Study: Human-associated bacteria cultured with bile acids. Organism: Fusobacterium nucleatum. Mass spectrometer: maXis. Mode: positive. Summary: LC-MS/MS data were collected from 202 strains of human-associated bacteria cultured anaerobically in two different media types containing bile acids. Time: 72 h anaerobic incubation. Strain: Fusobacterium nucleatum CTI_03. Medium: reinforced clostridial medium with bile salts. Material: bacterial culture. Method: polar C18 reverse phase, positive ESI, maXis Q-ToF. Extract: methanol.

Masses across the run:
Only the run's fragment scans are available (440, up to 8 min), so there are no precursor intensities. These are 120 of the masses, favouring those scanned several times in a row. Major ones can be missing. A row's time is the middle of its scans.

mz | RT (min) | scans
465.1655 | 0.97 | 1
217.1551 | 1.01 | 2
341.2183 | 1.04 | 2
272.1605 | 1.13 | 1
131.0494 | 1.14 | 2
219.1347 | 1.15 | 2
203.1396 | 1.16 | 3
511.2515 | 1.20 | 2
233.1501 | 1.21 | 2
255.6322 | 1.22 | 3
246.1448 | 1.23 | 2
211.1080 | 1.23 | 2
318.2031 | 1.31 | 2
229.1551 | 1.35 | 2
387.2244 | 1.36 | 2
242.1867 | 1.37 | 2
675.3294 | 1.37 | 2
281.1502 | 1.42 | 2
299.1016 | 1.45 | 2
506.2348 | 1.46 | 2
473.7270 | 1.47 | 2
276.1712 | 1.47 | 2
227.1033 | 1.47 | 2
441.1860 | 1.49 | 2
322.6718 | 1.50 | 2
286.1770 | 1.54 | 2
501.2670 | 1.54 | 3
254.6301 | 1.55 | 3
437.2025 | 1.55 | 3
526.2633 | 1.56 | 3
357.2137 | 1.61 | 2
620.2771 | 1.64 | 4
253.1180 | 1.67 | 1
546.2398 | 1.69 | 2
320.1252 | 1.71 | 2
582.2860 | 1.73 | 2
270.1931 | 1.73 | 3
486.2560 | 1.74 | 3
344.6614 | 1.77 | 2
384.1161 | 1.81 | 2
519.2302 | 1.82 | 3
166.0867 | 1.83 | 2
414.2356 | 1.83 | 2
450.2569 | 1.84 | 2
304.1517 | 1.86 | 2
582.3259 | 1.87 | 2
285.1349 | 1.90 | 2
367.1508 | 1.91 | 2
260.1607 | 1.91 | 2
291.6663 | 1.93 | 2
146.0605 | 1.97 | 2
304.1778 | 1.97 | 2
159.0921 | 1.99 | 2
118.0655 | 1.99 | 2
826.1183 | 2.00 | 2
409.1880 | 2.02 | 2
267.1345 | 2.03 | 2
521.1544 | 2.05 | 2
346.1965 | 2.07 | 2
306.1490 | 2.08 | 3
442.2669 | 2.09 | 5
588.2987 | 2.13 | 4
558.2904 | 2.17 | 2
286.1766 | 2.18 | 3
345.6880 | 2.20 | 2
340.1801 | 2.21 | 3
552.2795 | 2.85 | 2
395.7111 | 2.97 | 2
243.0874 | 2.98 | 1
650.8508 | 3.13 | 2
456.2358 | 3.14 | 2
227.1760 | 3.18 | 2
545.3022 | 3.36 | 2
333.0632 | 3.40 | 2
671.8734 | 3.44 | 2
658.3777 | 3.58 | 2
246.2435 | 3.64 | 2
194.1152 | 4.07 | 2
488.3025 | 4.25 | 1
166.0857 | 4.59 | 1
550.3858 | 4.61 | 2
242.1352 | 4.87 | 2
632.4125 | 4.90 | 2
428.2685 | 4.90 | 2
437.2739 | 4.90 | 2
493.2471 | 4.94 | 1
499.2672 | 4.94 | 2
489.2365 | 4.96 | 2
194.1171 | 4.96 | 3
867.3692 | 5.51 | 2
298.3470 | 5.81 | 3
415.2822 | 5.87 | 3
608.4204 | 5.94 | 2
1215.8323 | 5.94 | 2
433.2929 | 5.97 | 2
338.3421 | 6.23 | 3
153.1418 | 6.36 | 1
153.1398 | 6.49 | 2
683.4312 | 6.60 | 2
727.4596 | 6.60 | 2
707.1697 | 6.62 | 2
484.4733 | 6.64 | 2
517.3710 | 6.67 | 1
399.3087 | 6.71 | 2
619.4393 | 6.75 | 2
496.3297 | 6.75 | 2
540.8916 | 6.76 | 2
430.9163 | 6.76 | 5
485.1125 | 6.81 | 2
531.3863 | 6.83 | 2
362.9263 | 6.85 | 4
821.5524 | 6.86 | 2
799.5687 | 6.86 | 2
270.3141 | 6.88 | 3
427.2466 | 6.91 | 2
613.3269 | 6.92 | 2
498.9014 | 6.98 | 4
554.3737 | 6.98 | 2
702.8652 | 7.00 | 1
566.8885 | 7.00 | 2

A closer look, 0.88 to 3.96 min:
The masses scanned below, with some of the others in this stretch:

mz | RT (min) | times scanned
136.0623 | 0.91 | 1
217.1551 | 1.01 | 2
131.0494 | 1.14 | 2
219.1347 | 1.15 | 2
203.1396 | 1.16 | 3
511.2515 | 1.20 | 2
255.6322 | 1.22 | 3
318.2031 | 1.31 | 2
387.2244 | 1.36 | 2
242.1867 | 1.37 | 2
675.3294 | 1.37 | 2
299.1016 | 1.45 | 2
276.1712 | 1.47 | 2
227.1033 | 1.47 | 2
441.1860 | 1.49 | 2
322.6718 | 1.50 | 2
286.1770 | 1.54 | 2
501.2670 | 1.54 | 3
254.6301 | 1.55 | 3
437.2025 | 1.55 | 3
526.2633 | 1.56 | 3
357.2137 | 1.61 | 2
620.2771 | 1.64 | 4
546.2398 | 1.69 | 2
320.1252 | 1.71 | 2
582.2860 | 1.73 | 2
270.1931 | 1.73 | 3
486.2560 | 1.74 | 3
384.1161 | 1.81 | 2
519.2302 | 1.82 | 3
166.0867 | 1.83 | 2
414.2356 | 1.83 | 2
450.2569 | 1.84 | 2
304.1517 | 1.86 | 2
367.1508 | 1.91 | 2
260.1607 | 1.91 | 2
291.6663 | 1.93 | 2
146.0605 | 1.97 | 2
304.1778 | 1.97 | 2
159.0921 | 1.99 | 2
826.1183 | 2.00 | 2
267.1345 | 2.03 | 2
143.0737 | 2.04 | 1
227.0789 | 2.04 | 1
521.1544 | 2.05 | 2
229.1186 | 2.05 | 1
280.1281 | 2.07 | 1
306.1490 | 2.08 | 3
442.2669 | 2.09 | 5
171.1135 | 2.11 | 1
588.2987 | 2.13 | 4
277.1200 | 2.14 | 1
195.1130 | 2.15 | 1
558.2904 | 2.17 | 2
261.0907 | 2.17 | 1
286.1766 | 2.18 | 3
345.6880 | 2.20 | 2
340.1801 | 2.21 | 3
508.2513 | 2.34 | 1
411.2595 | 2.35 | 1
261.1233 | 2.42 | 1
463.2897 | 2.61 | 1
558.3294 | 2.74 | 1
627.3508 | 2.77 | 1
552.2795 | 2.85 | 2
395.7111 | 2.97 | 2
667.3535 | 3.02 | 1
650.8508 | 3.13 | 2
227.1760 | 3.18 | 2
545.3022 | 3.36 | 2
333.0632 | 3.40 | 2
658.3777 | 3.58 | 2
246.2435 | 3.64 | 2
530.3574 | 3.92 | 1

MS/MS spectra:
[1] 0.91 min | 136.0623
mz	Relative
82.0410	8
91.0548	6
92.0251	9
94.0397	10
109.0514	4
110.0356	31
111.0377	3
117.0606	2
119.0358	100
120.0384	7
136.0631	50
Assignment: Composition C5H6N5+; not identified further. (p = 1.00). Likely class: Imidazopyrimidines.
Peak formulas, by exact mass:
- 92.0251: C4H2N3+ (CH4N2 lost)
- 94.0397: C4H4N3+ (CH2N2 lost)
- 109.0514: C4H5N4+ (HCN lost)
- 119.0358: C5H3N4+ (NH3 lost)
- 136.0631: C5H6N5+ precursor

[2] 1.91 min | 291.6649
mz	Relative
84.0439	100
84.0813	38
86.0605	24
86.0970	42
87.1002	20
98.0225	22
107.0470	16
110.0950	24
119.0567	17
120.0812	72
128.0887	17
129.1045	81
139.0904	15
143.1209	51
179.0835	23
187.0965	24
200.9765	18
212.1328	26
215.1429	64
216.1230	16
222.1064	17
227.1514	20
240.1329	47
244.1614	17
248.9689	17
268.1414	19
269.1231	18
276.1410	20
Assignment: Small ions: 86.0970 C5H12N+, 86.0605 C4H8NO+, 84.0813 C5H10N+, 84.0439 C4H6NO+. No confident formula. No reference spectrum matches.

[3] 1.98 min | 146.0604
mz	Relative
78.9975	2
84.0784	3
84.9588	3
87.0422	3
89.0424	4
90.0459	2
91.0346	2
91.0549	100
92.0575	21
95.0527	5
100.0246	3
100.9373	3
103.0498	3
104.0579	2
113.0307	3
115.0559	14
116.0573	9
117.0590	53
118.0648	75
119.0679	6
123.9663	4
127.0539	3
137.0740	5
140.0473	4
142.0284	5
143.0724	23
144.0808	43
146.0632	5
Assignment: Composition C9H8NO+; not identified further. (p = 0.98). Likely class: Indoles and derivatives. This scan alone may not settle the call.
Peak formulas, by exact mass:
- 91.0549: C7H7+ (C2HNO lost)
- 118.0648: C8H8N+ (CO lost)

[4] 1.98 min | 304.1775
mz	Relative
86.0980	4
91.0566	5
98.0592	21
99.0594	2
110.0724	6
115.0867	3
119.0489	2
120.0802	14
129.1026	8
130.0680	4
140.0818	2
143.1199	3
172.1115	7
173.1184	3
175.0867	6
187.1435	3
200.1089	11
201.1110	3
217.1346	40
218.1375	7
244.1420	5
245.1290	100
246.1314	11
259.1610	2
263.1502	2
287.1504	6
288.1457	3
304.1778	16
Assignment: Likely N=C(N)NCCCC1NC(=O)C(Cc2ccccc2)NC1=O or a close isomer (C15H21N5O2, [M+H]+). (p = 0.74). Likely class: Carboxylic acids and derivatives.
Peak formulas, by exact mass:
- 98.0592: C5H8NO+
- 120.0802: C8H10N+
- 129.1026: C6H13N2O+
- 172.1115: C12H14N+
- 175.0867: C10H11N2O+
- 217.1346: C13H17N2O+ (C2H5N3O lost)
- 245.1290: C14H17N2O2+ (CH5N3 lost)
- 287.1504: C15H19N4O2+ (NH3 lost)
- 304.1778: C15H22N5O2+ precursor

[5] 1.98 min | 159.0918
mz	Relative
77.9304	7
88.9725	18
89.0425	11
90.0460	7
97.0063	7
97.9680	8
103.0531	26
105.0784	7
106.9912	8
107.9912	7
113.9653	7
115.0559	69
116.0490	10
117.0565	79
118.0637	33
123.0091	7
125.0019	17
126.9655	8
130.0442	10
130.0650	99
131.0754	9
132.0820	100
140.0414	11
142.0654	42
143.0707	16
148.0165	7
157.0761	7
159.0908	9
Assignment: Composition C10H11N2+; not identified further. This scan alone may not settle the call.

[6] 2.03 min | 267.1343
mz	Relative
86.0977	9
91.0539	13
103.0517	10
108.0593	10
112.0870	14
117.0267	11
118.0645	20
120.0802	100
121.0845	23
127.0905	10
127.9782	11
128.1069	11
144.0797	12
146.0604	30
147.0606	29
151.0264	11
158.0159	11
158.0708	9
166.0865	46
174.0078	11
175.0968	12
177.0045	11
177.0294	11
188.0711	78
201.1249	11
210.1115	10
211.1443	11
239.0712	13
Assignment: Ion formula probably C13H19N2O4+. (p = 0.56).
Peak formulas, by exact mass:
- 91.0539: C7H7+
- 118.0645: C8H8N+
- 120.0802: C8H10N+
- 128.1069: C7H14NO+
- 146.0604: C9H8NO+
- 151.0264: C7H5NO3+•
- 166.0865: C9H12NO2+
- 175.0968: C8H15O4+ (C5H4N2 lost)
- 188.0711: C11H10NO2+
- 210.1115: C11H16NO3+ (C2H3NO lost)
- 211.1443: C11H19N2O2+ (C2O2 lost)

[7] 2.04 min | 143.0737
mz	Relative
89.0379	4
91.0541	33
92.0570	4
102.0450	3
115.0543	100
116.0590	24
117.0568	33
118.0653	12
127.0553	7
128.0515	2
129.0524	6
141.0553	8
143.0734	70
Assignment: Small ions: 115.0543 C9H7+. No confident formula. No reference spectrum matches.

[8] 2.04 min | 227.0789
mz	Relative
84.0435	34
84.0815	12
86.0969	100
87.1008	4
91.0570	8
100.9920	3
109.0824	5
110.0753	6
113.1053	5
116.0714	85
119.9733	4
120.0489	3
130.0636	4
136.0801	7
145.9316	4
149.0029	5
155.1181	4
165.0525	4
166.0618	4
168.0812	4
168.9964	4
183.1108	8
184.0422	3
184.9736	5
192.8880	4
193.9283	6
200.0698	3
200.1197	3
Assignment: Composition C11H12N2NaO2+; not identified further. This ion alone may not settle the call. (p = 0.95).
Peak formulas, by exact mass:
- 84.0435: C4H6NO+
- 84.0815: C5H10N+
- 116.0714: C5H10NO2+
- 130.0636: C7H9NNa+ (C4H3NO2 lost)
- 166.0618: C10H9NNa+ (CH3NO2 lost)

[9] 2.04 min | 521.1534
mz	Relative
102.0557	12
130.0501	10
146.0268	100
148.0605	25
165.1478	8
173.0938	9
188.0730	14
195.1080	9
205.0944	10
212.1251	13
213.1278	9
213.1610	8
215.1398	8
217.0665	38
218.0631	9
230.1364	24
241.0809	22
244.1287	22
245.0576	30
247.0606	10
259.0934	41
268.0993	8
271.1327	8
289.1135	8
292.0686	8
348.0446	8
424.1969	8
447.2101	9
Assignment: Small ions: 130.0501 C5H8NO3+, 102.0557 C4H8NO2+. No confident formula. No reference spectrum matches.

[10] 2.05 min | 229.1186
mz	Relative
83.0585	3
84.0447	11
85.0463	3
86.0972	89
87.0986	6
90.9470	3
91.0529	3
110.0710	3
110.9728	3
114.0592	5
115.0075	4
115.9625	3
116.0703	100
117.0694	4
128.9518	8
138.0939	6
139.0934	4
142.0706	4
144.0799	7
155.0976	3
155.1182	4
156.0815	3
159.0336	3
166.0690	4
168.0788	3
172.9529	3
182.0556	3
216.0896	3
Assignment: Ion C10H17N2O4+, likely [M+H]+ of C10H16N2O4; structure open. (p = 0.74). Likely class: Carboxylic acids and derivatives.
Peak formulas, by exact mass:
- 84.0447: C4H6NO+
- 86.0972: C5H12N+
- 116.0703: C5H10NO2+
- 117.0694: C9H9+

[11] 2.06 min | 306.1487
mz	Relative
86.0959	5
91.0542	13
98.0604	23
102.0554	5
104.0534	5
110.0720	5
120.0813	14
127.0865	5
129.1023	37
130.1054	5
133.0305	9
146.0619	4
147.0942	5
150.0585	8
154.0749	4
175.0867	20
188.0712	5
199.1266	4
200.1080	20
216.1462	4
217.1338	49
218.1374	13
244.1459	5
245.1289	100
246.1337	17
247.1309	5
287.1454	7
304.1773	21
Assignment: Ion formula probably C12H24N3O4S+. This scan alone may not settle the call.

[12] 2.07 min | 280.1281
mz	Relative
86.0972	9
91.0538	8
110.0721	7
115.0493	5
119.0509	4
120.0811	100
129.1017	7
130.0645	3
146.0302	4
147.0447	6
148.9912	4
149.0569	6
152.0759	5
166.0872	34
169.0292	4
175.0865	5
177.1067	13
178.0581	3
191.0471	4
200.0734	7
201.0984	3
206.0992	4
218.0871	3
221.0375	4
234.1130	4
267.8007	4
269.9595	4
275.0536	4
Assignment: Ion formula probably C13H18N3O4+. (p = 0.58).
Peak formulas, by exact mass:
- 86.0972: C5H12N+
- 91.0538: C7H7+
- 110.0721: C5H8N3+
- 115.0493: C4H7N2O2+
- 120.0811: C8H10N+
- 129.1017: C6H13N2O+
- 147.0447: C9H7O2+
- 166.0872: C9H12NO2+
- 175.0865: C10H11N2O+
Ranked candidates for C13H17N3O4 [M+H]+:
- Gly-Gly-Phe, NCC(=O)NCC(=O)NC(Cc1ccccc1)C(=O)O: 39%
- other: 61%

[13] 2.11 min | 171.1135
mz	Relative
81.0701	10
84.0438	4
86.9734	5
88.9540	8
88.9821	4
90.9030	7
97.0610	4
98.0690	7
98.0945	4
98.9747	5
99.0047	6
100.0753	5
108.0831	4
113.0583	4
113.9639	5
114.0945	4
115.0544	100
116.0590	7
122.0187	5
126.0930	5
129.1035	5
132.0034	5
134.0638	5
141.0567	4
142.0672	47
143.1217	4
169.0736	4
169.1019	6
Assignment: Ion formula probably C8H15N2O2+. Some main peaks are unassigned, so the spectrum may be mixed.

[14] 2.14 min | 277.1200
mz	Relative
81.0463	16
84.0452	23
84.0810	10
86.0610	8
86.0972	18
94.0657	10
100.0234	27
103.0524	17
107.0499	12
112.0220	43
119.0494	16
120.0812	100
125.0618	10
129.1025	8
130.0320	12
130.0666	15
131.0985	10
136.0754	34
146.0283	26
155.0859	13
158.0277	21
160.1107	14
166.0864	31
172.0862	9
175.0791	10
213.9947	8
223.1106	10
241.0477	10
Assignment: Ion C14H17N2O4+, likely [M+H]+ of C14H16N2O4; structure open. This scan alone may not settle the call. (p = 0.76).
Peak formulas, by exact mass:
- 84.0452: C4H6NO+
- 84.0810: C5H10N+
- 86.0972: C5H12N+
- 94.0657: C6H8N+
- 107.0499: C7H7O+
- 119.0494: C8H7O+
- 120.0812: C8H10N+
- 129.1025: C6H13N2O+
- 136.0754: C8H10NO+
- 155.0859: C12H11+
- 166.0864: C9H12NO2+

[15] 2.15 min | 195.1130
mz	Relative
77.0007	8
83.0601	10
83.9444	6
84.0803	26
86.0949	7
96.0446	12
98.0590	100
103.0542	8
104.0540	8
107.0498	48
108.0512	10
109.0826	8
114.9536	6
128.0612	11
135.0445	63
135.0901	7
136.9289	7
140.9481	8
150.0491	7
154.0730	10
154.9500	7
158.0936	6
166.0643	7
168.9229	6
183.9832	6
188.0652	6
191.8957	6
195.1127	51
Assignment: Ion formula probably C10H15N2O2+. (p = 0.80).
Peak formulas, by exact mass:
- 83.0601: C4H7N2+
- 84.0803: C5H10N+
- 96.0446: C5H6NO+ (C5H9NO lost)
- 98.0590: C5H8NO+ (C5H7NO lost)
- 103.0542: C8H7+ (C2H8N2O2 lost)
- 107.0498: C7H7O+ (C3H8N2O lost)
- 135.0445: C8H7O2+ (C2H8N2 lost)
- 195.1127: C10H15N2O2+ precursor

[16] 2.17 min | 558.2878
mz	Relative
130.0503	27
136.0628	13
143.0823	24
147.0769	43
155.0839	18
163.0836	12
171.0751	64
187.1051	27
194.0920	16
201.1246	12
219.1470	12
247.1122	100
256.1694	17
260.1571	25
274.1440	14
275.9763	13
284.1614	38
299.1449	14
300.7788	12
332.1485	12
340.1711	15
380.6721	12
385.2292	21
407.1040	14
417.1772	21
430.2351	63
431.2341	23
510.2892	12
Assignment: Ion C23H40N7O9+, likely [M+H]+ of C23H39N7O9; structure open. (p = 0.90). Likely class: Carboxylic acids and derivatives. This scan alone may not settle the call.
Peak formulas, by exact mass:
- 130.0503: C5H8NO3+
- 136.0628: C7H8N2O+•
- 143.0823: C6H11N2O2+
- 147.0769: C5H11N2O3+
- 171.0751: C5H9N5O2+•
- 194.0920: C9H12N3O2+
- 247.1122: C18H15O+
- 256.1694: C17H22NO+
- 274.1440: C16H20NO3+
- 332.1485: C18H22NO5+
- 385.2292: C14H33N4O8+
- 417.1772: C20H25N4O6+

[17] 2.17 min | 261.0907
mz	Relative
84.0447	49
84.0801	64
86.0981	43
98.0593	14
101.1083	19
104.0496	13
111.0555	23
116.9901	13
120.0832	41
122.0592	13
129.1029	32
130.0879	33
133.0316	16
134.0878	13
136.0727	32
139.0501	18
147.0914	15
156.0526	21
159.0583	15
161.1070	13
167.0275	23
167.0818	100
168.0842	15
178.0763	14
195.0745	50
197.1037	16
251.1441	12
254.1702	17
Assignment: Tentatively PyroGlu-Met, CSCCC(NC(=O)C1CCC(=O)N1)C(=O)O or a related isomer (C10H16N2O4S, [M+H]+). This scan alone may not settle the call. (p = 0.54).
Peak formulas, by exact mass:
- 84.0447: C4H6NO+
- 84.0801: C5H10N+
- 98.0593: C5H8NO+
- 101.1083: C5H13N2+
- 104.0496: C7H6N+
- 111.0555: C5H7N2O+
- 120.0832: C5H14NS+
- 122.0592: C7H8NO+
- 129.1029: C6H13N2O+
- 133.0316: C5H9O2S+
- 139.0501: C6H7N2O2+
- 147.0914: C9H11N2+
- 156.0526: C6H8N2O3+•
- 159.0583: C6H11N2OS+
- 161.1070: C10H13N2+
- 167.0275: C7H7N2OS+
- 167.0818: C8H11N2O2+ (C2H6O2S lost)
- 197.1037: C10H15NO3+•
Ranked candidates for C10H16N2O4S [M+H]+:
- PyroGlu-Met, CSCCC(NC(=O)C1CCC(=O)N1)C(=O)O: 11%
- other: 89%

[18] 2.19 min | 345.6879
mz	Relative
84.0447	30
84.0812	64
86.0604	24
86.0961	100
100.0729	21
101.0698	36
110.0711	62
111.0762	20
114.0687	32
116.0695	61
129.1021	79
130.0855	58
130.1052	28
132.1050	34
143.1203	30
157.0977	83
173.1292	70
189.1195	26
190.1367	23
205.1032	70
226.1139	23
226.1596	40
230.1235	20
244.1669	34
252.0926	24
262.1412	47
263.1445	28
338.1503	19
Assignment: Small ions: 86.0961 C5H12N+, 86.0604 C4H8NO+, 84.0812 C5H10N+, 84.0447 C4H6NO+. No confident formula. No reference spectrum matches.

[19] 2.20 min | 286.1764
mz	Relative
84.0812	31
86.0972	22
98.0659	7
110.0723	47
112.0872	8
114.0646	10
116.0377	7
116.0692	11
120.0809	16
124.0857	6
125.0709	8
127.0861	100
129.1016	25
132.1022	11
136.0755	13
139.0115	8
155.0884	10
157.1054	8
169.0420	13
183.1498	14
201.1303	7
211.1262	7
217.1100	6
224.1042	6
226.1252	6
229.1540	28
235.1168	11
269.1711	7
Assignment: Ion C13H24N3O4+, likely [M+H]+ of C13H23N3O4; structure open. (p = 0.86).
Peak formulas, by exact mass:
- 84.0812: C5H10N+
- 86.0972: C5H12N+
- 112.0872: C5H10N3+
- 120.0809: C8H10N+
- 125.0709: C6H9N2O+
- 127.0861: C6H11N2O+
- 129.1016: C6H13N2O+
- 132.1022: C6H14NO2+
- 136.0755: C8H10NO+
- 183.1498: C10H19N2O+
- 229.1540: C11H21N2O3+ (C2H3NO lost)
Ranked candidates for C13H23N3O4 [M+H]+:
- Gly-Pro-Ile, CCC(C)C(NC(=O)C1CCCN1C(=O)CN)C(=O)O: 8%
- CC=C(N)C(=O)NC(C)C(=O)NC(C(=O)O)C(C)CC (in silico): 3%
- other: 89%

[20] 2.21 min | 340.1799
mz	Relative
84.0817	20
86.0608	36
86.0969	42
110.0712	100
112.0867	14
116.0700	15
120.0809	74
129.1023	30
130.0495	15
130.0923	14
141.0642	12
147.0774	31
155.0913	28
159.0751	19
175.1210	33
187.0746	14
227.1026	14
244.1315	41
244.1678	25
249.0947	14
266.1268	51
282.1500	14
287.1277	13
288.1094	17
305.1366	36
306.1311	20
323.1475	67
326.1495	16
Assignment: Small ions: 130.0495 C5H8NO3+, 129.1023 C6H13N2O+, 120.0809 C8H10N+, 116.0700 C5H10NO2+, 112.0867 C5H10N3+, 86.0969 C5H12N+, 86.0608 C4H8NO+, 84.0817 C5H10N+. No confident formula. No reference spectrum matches.

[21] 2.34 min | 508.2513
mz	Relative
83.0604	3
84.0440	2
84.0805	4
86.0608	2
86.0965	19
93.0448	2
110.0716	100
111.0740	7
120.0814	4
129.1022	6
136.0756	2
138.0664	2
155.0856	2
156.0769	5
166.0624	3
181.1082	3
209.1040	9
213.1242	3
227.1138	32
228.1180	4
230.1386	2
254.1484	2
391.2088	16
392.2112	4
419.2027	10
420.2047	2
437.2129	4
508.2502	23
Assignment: Ion C22H34N7O7+, likely [M+H]+ of C22H33N7O7; structure open. (p = 0.93). Likely class: Polypeptides.
Peak formulas, by exact mass:
- 84.0805: C5H10N+
- 86.0965: C5H12N+
- 110.0716: C5H8N3+
- 120.0814: C8H10N+
- 129.1022: C6H13N2O+
- 156.0769: C6H10N3O2+
- 209.1040: C9H13N4O2+
- 391.2088: C18H27N6O4+
- 419.2027: C19H27N6O5+ (C3H7NO2 lost)
- 508.2502: C22H34N7O7+ precursor
Ranked candidates for C22H33N7O7 [M+H]+:
- CCC(C)C(NC(=O)CNC(=O)C1CCC(=O)N1)C(=O)NC(Cc1cnc[nH]1)C(=O)NC(C)C(=O)O (in silico): 21%
- other: 79%

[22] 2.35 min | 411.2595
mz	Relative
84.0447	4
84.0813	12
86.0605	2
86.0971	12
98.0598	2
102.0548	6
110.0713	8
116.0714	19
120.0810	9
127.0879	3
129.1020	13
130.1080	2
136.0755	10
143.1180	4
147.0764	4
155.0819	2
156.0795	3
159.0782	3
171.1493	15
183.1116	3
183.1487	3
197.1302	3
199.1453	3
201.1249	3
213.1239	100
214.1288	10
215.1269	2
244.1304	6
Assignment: Ion C20H35N4O5+, likely [M+H]+ of C20H34N4O5; structure open. (p = 0.97).
Peak formulas, by exact mass:
- 84.0813: C5H10N+
- 86.0971: C5H12N+
- 102.0548: C4H8NO2+
- 110.0713: C5H8N3+
- 116.0714: C5H10NO2+
- 120.0810: C8H10N+
- 129.1020: C6H13N2O+
- 136.0755: C8H10NO+
- 171.1493: C9H19N2O+
- 213.1239: C10H17N2O3+
Ranked candidates for C20H34N4O5 [M+H]+:
- CC(C)C(N)C(=O)NC(C(=O)N1CCCC1C(=O)N1CCCC1C(=O)O)C(C)C: 48%
- other: 52%

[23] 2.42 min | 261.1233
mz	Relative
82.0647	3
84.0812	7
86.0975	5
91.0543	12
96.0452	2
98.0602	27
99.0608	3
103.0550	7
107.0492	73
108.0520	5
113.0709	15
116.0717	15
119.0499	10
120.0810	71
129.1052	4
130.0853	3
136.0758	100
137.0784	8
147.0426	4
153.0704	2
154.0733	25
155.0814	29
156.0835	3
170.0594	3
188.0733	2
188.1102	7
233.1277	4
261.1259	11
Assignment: Tentative: cyclo(tyrosyl-prolyl) (C14H16N2O3, [M+H]+), C1(=O)C(Cc2ccc(O)cc2)N=C(O)C2CCCN12, or a close isomer.
Peak formulas, by exact mass:
- 82.0647: C5H8N+
- 91.0543: C7H7+
- 96.0452: C5H6NO+
- 98.0602: C5H8NO+
- 107.0492: C7H7O+
- 113.0709: C5H9N2O+
- 119.0499: C8H7O+
- 136.0758: C8H10NO+
- 153.0704: C12H9+
- 154.0733: C7H10N2O2+•
- 155.0814: C7H11N2O2+
- 233.1277: C13H17N2O2+ (CO lost)
- 261.1259: C14H17N2O3+ precursor

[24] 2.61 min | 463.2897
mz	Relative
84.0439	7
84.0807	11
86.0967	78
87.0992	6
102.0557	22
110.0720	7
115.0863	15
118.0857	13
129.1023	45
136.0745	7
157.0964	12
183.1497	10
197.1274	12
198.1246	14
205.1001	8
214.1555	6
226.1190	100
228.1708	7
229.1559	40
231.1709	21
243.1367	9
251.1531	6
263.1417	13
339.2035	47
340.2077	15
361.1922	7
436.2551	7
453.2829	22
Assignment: Small ions: 118.0857 C5H12NO2+, 115.0863 C5H11N2O+, 102.0557 C4H8NO2+, 86.0967 C5H12N+, 84.0807 C5H10N+, 84.0439 C4H6NO+. No confident formula. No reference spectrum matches.

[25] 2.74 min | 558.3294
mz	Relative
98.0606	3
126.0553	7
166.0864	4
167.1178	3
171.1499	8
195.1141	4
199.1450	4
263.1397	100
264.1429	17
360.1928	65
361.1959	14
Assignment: Likely CC(C)C(N)C(=O)NC(C(=O)N1CCCC1C(=O)N1CCCC1C(=O)NC(Cc1ccccc1)C(=O)O)C(C)C or a close isomer (C29H43N5O6, [M+H]+). (p = 0.78). Likely class: Polypeptides.
Peak formulas, by exact mass:
- 126.0553: C6H8NO2+
- 171.1499: C9H19N2O+
- 263.1397: C14H19N2O3+
- 360.1928: C19H26N3O4+

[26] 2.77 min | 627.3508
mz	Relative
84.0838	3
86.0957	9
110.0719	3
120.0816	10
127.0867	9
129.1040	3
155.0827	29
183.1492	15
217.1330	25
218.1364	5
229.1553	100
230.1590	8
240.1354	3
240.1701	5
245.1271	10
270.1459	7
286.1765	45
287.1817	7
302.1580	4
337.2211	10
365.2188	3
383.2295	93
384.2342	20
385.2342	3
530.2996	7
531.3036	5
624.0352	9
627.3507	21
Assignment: Likely Isoleucine, L-prolyl-phenylalanyl-prolylglycyl-prolyl-, CCC(C)C(NC(=O)C1CCCN1C(=O)CNC(=O)C1CCCN1C(=O)C(Cc1ccccc1)NC(=O)C1CCCN1)C(=O)O or a close isomer (C32H46N6O7, [M+H]+). (p = 0.70).
Peak formulas, by exact mass:
- 86.0957: C5H12N+
- 120.0816: C8H10N+
- 127.0867: C6H11N2O+
- 183.1492: C10H19N2O+
- 217.1330: C13H17N2O+
- 229.1553: C11H21N2O3+
- 240.1701: C12H22N3O2+
- 286.1765: C13H24N3O4+
- 383.2295: C18H31N4O5+
- 531.3036: C29H43N2O7+ (C3H4N4 lost)
- 627.3507: C32H47N6O7+ precursor

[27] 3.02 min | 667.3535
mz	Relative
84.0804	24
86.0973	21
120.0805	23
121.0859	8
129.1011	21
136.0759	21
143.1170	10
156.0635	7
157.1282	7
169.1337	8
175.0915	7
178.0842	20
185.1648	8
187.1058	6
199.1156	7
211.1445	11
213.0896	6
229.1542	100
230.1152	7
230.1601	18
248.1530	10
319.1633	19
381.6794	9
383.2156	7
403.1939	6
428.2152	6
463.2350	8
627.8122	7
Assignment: Formula C37H43FN8O3 ([M+H]+), rings plus double bonds: 20. No structure assigned.
Peak formulas, by exact mass:
- 84.0804: C5H10N+
- 86.0973: C5H12N+
- 120.0805: C8H10N+
- 143.1170: C7H15N2O+
- 169.1337: C9H17N2O+
- 175.0915: C12H12F+
- 185.1648: C10H21N2O+
- 383.2156: C28H28F+

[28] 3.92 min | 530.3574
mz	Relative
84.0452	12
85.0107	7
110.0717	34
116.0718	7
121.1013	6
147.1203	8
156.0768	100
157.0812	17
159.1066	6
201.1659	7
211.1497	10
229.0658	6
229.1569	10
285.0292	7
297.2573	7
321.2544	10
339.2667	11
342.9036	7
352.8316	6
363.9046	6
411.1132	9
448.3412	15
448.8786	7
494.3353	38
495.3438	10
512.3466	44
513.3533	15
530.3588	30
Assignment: Ion C30H48N3O5+, likely [M+H]+ of C30H47N3O5; structure open. (p = 0.92). Likely class: Steroids and steroid derivatives.
Peak formulas, by exact mass:
- 84.0452: C4H6NO+
- 110.0717: C5H8N3+
- 121.1013: C9H13+
- 156.0768: C6H10N3O2+
- 229.0658: C17H9O+
- 229.1569: C14H19N3+•
- 297.2573: C22H33+
- 321.2544: C19H33N2O2+
- 448.3412: C27H46NO4+ (C3H2N2O lost)
- 494.3353: C30H44N3O3+ (2 H2O lost)
- 512.3466: C30H46N3O4+ (H2O lost)
- 513.3533: C30H47N3O4+•
- 530.3588: C30H48N3O5+ precursor
Ranked candidates for C30H47N3O5 [M+H]+:
- His-DCA, CC(CCC(=O)NC(Cc1cnc[nH]1)C(=O)O)C1CCC2C3CCC4CC(O)CCC4(C)C3CC(O)C12C: 25%
- CC(CCC(=O)NC(Cc1c[nH]cn1)C(=O)O)C1CCC2C3C(O)CC4CCCCC4(C)C3CC(O)C12C (in silico): 14%
- His-CDCA, CC(CCC(=O)NC(Cc1cnc[nH]1)C(=O)O)C1CCC2C3C(O)CC4CC(O)CCC4(C)C3CCC12C: 13%
- other: 48%

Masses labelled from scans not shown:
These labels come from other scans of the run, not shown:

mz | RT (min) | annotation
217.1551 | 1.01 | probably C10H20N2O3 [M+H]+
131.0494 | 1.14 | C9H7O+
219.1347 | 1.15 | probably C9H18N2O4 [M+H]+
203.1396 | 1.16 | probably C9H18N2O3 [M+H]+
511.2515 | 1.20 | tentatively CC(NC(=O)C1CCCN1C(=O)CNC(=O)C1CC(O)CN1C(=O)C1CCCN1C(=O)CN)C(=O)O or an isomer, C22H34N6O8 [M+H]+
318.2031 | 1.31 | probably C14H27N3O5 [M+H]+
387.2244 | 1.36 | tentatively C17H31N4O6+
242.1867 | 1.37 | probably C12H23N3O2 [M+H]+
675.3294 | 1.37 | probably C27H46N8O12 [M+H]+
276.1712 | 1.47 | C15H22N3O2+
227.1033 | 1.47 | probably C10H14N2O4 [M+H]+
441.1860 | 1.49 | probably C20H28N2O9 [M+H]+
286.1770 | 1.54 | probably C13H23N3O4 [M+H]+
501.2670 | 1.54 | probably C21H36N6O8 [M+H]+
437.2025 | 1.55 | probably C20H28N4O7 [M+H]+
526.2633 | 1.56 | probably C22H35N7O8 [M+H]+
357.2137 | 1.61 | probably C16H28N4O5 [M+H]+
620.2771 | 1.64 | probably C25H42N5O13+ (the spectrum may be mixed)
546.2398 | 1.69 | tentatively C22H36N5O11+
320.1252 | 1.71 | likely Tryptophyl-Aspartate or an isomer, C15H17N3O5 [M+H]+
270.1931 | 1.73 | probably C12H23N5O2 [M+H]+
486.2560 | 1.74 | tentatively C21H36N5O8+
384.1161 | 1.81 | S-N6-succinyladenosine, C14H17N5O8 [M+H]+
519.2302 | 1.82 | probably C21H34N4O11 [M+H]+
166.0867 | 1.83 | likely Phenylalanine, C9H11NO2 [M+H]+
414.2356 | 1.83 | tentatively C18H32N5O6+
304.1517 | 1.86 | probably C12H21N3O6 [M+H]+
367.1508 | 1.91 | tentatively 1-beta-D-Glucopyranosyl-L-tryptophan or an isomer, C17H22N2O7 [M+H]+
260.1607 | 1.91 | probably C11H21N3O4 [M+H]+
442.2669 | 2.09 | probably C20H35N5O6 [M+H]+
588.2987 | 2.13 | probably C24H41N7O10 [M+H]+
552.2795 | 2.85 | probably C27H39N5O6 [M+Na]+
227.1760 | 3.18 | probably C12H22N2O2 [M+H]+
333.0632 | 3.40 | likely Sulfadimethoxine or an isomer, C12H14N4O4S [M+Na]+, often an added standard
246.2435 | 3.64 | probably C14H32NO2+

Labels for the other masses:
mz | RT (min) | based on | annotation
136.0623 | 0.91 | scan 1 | C5H6N5+
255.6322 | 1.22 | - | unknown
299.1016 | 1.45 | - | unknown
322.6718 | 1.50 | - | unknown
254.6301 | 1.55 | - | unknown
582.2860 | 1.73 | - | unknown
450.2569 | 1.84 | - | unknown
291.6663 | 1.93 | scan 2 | unknown
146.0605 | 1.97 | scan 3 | probably C9H8NO+
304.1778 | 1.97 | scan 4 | likely N=C(N)NCCCC1NC(=O)C(Cc2ccccc2)NC1=O or an isomer, C15H21N5O2 [M+H]+
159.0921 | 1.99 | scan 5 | probably C10H11N2+
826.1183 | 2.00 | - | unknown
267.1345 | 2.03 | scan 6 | tentatively C13H19N2O4+
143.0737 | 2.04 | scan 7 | unknown
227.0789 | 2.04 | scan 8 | probably C11H12N2NaO2+
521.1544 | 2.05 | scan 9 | unknown
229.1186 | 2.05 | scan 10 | probably C10H16N2O4 [M+H]+
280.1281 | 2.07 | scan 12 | tentatively C13H18N3O4+
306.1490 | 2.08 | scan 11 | tentatively C12H24N3O4S+
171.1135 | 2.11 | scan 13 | tentatively C8H15N2O2+ (the spectrum may be mixed)
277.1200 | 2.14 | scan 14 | probably C14H16N2O4 [M+H]+
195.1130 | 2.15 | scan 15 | tentatively C10H15N2O2+
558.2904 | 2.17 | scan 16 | probably C23H39N7O9 [M+H]+
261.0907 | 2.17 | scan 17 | tentatively PyroGlu-Met or an isomer, C10H16N2O4S [M+H]+
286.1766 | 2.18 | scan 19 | probably C13H23N3O4 [M+H]+
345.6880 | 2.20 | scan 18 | unknown
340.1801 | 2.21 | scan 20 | unknown
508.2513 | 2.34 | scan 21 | probably C22H33N7O7 [M+H]+
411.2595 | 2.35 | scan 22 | probably C20H34N4O5 [M+H]+
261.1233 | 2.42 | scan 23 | tentatively cyclo(tyrosyl-prolyl) or an isomer, C14H16N2O3 [M+H]+
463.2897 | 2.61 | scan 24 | unknown
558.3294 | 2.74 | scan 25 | likely CC(C)C(N)C(=O)NC(C(=O)N1CCCC1C(=O)N1CCCC1C(=O)NC(Cc1ccccc1)C(=O)O)C(C)C or an isomer, C29H43N5O6 [M+H]+
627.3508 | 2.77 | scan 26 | likely Isoleucine, L-prolyl-phenylalanyl-prolylglycyl-prolyl- or an isomer, C32H46N6O7 [M+H]+
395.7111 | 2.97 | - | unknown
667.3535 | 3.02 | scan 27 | probably C37H43FN8O3 [M+H]+
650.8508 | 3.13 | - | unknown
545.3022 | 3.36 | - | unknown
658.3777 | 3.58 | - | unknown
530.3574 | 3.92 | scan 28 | probably C30H47N3O5 [M+H]+